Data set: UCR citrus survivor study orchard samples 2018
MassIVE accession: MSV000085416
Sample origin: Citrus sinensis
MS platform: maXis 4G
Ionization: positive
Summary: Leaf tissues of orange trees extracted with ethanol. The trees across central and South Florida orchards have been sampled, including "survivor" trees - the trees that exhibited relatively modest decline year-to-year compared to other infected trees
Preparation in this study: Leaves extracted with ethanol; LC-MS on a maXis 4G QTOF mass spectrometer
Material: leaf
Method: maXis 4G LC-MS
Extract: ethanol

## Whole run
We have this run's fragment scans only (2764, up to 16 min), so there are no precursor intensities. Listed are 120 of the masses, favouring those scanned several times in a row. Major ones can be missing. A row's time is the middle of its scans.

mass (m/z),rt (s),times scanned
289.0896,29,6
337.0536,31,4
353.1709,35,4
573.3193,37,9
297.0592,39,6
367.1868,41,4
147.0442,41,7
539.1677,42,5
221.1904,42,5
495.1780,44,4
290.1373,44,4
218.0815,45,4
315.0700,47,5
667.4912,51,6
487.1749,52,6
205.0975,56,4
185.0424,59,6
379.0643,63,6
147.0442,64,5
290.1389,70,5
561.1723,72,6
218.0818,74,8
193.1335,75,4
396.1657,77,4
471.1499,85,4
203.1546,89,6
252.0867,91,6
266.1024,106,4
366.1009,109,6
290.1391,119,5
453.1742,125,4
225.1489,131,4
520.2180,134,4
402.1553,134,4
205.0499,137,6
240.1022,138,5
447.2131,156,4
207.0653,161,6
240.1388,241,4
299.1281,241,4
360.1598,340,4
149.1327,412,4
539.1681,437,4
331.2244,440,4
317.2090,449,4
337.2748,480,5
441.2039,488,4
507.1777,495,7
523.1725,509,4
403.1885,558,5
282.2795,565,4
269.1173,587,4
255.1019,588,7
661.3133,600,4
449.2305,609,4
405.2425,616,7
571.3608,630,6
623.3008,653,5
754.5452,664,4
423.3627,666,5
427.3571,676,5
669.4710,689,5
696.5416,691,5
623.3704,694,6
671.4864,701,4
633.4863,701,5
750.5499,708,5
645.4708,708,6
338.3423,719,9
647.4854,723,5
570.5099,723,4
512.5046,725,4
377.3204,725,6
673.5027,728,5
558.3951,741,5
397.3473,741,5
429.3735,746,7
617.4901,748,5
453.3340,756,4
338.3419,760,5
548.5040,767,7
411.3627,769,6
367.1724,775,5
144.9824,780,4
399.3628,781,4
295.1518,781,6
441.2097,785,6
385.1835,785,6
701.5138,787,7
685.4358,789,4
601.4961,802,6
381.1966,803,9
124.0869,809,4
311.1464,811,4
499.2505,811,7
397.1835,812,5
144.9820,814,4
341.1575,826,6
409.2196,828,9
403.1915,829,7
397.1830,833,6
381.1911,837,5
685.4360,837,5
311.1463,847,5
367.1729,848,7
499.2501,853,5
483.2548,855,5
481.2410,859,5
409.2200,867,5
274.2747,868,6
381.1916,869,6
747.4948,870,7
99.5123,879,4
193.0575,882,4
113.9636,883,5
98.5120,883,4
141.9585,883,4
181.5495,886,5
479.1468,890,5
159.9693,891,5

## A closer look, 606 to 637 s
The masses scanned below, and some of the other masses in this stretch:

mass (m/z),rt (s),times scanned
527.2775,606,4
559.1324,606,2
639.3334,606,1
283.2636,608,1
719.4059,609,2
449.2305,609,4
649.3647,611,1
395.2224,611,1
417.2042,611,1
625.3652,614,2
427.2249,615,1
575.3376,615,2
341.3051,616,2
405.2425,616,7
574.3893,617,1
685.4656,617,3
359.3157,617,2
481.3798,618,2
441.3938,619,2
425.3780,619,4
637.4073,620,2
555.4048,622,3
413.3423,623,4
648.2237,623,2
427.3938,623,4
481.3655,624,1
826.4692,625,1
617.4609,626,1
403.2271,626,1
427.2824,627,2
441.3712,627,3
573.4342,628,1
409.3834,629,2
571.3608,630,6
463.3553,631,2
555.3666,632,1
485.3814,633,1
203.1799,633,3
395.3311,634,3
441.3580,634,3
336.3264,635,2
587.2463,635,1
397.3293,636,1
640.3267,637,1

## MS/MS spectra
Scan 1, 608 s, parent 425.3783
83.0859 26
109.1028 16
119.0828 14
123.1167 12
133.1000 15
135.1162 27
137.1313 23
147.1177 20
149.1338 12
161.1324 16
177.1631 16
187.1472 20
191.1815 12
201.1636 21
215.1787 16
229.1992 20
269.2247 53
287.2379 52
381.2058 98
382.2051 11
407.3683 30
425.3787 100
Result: The ion is C30H49O+.

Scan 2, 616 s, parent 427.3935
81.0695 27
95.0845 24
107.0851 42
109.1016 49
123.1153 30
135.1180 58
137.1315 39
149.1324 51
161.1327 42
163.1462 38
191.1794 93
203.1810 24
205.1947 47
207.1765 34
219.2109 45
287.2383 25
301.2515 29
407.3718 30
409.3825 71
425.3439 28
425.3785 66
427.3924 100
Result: C30H51O+; most likely C30H50O as [M+H]+. No structure assigned. (p = 0.93). Class: Prenol lipids.
Fragment ions:
- 427.3924: C30H51O+ precursor
- 409.3825: C30H49+ (loss of H2O)
- 301.2515: C21H33O+
- 219.2109: C16H27+
- 205.1947: C15H25+
- 191.1794: C14H23+
- 161.1327: C12H17+
- 149.1324: C11H17+
- 137.1315: C10H17+
- 109.1016: C8H13+
- 107.0851: C8H11+
- 95.0845: C7H11+
- 81.0695: C6H9+

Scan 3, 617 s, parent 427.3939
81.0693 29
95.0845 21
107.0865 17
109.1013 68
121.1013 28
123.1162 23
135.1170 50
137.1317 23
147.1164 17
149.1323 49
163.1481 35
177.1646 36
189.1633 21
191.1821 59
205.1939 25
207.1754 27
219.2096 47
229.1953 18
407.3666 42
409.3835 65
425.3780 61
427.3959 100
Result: Neutral losses: H2O to 409.3835. Ranked ion formulas (unconfirmed): C30H51O+ 0.95. Under C30H51O+: assigned product ions: 409.3835 C30H49+, 229.1953 C17H25+, 219.2096 C16H27+, 205.1939 C15H25+, 189.1633 C14H21+, 177.1646 C13H21+, 163.1481 C12H19+, 149.1323 C11H17+, 147.1164 C11H15+, 137.1317 C10H17+, 135.1170 C10H15+, 123.1162 C9H15+, 121.1013 C9H13+, 109.1013 C8H13+, 95.0845 C7H11+, 81.0693 C6H9+. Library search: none.

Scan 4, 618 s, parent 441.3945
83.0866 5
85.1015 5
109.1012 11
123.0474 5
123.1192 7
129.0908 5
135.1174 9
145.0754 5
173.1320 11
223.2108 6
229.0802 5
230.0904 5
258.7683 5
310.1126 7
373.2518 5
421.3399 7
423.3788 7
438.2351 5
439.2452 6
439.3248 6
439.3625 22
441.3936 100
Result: Best ion formula, uncertain: C27H53O4+.

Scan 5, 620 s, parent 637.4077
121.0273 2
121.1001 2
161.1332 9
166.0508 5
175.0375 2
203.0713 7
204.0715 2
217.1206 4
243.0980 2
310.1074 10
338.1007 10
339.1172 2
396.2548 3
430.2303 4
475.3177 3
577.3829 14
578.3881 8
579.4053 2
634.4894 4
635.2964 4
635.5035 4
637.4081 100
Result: Best ion formula, uncertain: C37H58NaO7+. A better scan would help confirm this.

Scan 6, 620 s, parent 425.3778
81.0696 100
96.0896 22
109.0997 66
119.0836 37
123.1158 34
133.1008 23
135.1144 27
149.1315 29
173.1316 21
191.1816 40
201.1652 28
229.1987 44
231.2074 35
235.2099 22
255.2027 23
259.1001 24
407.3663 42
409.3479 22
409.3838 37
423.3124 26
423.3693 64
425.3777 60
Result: The ion is C30H49O+. Much of the strong signal is not assigned to this ion.

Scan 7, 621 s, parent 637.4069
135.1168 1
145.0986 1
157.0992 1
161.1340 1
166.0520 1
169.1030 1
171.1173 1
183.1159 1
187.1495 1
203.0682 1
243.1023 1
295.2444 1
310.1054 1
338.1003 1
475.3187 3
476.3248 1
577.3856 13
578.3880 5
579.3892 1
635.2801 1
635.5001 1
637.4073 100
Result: The ion is C37H58NaO7+. (p = 0.91).
Fragment ions:
- 637.4073: C37H58NaO7+ precursor
- 577.3856: C35H54NaO5+ (loss of C2H4O2)
- 475.3187: C30H44NaO3+
- 243.1023: C15H15O3+
- 203.0682: C10H12NaO3+
- 183.1159: C14H15+
- 171.1173: C13H15+
- 135.1168: C10H15+

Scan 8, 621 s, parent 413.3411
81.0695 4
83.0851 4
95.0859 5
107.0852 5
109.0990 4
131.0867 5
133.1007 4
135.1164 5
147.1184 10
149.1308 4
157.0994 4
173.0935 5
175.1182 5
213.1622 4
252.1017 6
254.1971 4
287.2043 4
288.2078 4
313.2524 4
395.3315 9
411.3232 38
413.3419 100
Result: The ion is C28H45O2+.

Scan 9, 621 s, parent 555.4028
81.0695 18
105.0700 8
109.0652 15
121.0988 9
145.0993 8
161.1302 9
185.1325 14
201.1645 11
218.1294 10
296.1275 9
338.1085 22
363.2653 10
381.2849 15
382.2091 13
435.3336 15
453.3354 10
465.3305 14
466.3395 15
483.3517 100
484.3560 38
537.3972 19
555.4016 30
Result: Best ion formula, uncertain: C35H55O5+. A better scan would help confirm this.

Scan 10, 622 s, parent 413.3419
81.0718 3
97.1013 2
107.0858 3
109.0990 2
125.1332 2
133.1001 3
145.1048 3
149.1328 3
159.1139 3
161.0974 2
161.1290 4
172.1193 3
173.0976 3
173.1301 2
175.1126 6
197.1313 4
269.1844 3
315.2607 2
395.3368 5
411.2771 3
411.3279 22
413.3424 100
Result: Best ion formula, uncertain: C28H45O2+.

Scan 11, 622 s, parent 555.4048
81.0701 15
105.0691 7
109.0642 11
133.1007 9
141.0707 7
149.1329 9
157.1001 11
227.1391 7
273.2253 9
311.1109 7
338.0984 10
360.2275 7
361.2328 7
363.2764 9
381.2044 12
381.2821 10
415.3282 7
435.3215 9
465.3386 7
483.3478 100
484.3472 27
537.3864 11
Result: Best ion formula, uncertain: C35H55O5+. (p = 0.83).
Fragment ions:
- 483.3478: C31H47O4+ (loss of C4H8O)
- 157.1001: C12H13+
- 149.1329: C11H17+
- 141.0707: C11H9+
- 133.1007: C10H13+
- 109.0642: C7H9O+
- 105.0691: C8H9+
- 81.0701: C6H9+

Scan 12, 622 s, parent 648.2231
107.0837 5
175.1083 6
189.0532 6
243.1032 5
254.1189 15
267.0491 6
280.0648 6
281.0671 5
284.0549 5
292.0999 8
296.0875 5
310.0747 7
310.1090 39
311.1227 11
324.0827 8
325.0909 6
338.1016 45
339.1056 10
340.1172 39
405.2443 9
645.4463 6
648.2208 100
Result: Ranked ion formulas (unconfirmed): C30H38N3O11S+ 0.12. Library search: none.

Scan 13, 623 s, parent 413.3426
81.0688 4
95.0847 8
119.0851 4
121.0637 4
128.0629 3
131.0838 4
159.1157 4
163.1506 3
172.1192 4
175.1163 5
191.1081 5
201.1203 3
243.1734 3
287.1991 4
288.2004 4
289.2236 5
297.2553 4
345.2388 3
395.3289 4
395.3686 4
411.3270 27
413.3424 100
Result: Best ion formula, uncertain: C28H45O2+.

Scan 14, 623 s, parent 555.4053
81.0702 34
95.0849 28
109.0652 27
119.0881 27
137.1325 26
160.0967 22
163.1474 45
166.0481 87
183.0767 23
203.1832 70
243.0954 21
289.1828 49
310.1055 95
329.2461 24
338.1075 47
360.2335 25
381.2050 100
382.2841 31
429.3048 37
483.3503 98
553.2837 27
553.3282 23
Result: Best ion formula, uncertain: C35H55O5+. A better scan would help confirm this. Much of the strong signal is not assigned to this ion.

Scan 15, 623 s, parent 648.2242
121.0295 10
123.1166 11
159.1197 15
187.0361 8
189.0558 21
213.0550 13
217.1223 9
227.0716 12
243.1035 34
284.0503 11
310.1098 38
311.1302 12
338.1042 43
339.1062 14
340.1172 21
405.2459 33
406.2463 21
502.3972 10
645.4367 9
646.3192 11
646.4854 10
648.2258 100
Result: Low-mass fragments fit 123.1166 C9H15+. Formula: undetermined. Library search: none.

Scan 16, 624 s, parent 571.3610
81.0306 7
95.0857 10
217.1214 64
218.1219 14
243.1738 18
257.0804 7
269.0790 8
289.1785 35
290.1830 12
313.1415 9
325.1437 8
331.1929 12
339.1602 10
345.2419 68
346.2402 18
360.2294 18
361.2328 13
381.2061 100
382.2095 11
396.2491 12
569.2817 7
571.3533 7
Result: Low-mass fragments fit 95.0857 C7H11+. Formula: undetermined. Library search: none.

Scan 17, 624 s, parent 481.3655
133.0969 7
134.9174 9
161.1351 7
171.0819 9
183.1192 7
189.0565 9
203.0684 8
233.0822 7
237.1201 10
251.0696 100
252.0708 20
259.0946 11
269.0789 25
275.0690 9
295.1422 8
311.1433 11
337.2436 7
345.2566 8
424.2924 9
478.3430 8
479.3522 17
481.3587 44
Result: Low-mass fragments fit 133.0969 C5H13N2O2+. Formula: undetermined. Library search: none.

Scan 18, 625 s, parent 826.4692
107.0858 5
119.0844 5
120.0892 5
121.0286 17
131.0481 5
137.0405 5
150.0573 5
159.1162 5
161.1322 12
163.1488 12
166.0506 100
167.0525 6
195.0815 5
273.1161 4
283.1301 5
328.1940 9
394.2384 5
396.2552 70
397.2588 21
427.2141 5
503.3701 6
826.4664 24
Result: Low-mass fragments fit 161.1322 C12H17+, 107.0858 C8H11+. Formula: undetermined. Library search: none.

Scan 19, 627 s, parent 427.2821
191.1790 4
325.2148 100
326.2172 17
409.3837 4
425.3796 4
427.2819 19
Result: C25H40NaO4+; most likely C25H40O4 as [M+Na]+. No structure assigned. (p = 0.92).
Possible structures for C25H40O4 [M+Na]+ (probability):
- CCC(C)C(=O)OC1CC(C)CC2C(C)=CC(C)C(CCC3CCCC(=O)O3)C12 (6%)
- CCC(C)C(=O)OC12CC3CC(C4(O)CCCC4)(C1)CC(C1(O)CCCC1)(C3)C2 (4%)
- other (90%)

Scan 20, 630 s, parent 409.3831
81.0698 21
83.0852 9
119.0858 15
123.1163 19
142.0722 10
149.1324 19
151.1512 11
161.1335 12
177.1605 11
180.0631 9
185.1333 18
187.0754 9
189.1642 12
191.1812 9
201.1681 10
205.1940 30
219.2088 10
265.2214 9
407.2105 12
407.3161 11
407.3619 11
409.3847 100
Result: Best ion formula, uncertain: C30H49+.

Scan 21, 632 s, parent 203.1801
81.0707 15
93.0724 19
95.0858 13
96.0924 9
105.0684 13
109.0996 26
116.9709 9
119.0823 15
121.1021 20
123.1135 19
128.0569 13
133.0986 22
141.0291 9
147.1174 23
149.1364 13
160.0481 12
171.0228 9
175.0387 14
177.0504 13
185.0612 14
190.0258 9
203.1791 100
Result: Best ion formula, uncertain: C15H23+.

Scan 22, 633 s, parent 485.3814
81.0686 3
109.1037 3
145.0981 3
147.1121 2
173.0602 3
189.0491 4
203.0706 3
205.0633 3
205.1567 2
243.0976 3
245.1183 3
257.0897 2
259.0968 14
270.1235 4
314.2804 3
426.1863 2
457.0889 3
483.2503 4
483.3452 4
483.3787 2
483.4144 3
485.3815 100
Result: Best ion formula, uncertain: C26H54NaO6+. This ion alone may not settle the call.

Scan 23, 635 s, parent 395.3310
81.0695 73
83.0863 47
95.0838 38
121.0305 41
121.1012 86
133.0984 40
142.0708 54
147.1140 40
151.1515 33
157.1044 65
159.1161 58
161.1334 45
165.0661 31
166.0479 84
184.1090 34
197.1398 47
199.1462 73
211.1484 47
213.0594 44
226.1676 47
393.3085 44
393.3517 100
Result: Low-mass fragments fit 159.1161 C12H15+, 121.1012 C9H13+, 81.0695 C6H9+. Formula: undetermined. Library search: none.

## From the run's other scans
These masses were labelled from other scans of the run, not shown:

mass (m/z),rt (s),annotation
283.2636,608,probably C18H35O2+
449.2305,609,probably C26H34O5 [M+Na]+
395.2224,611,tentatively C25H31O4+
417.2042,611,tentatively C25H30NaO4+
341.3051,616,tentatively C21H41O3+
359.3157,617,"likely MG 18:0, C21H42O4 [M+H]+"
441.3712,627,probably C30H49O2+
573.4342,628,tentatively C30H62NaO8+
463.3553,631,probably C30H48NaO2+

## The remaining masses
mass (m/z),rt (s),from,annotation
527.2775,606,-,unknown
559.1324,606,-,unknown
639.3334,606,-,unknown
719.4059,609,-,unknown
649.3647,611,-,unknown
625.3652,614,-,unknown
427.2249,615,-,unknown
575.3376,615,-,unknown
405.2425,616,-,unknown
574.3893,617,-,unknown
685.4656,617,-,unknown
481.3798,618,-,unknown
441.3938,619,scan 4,tentatively C27H53O4+
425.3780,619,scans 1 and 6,probably C30H49O+
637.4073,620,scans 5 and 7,tentatively C37H58NaO7+
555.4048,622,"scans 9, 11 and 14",tentatively C35H55O5+
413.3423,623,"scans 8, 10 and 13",probably C28H45O2+
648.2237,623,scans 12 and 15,unknown
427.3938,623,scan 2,probably C30H50O [M+H]+
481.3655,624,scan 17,unknown
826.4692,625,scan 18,unknown
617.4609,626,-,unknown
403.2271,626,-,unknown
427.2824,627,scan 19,probably C25H40O4 [M+Na]+
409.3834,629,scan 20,tentatively C30H49+
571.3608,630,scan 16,unknown
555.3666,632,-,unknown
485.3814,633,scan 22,tentatively C26H54NaO6+
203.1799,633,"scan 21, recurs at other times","tentatively C15H23+ (perhaps background, or a peak's tail)"
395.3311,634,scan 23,unknown
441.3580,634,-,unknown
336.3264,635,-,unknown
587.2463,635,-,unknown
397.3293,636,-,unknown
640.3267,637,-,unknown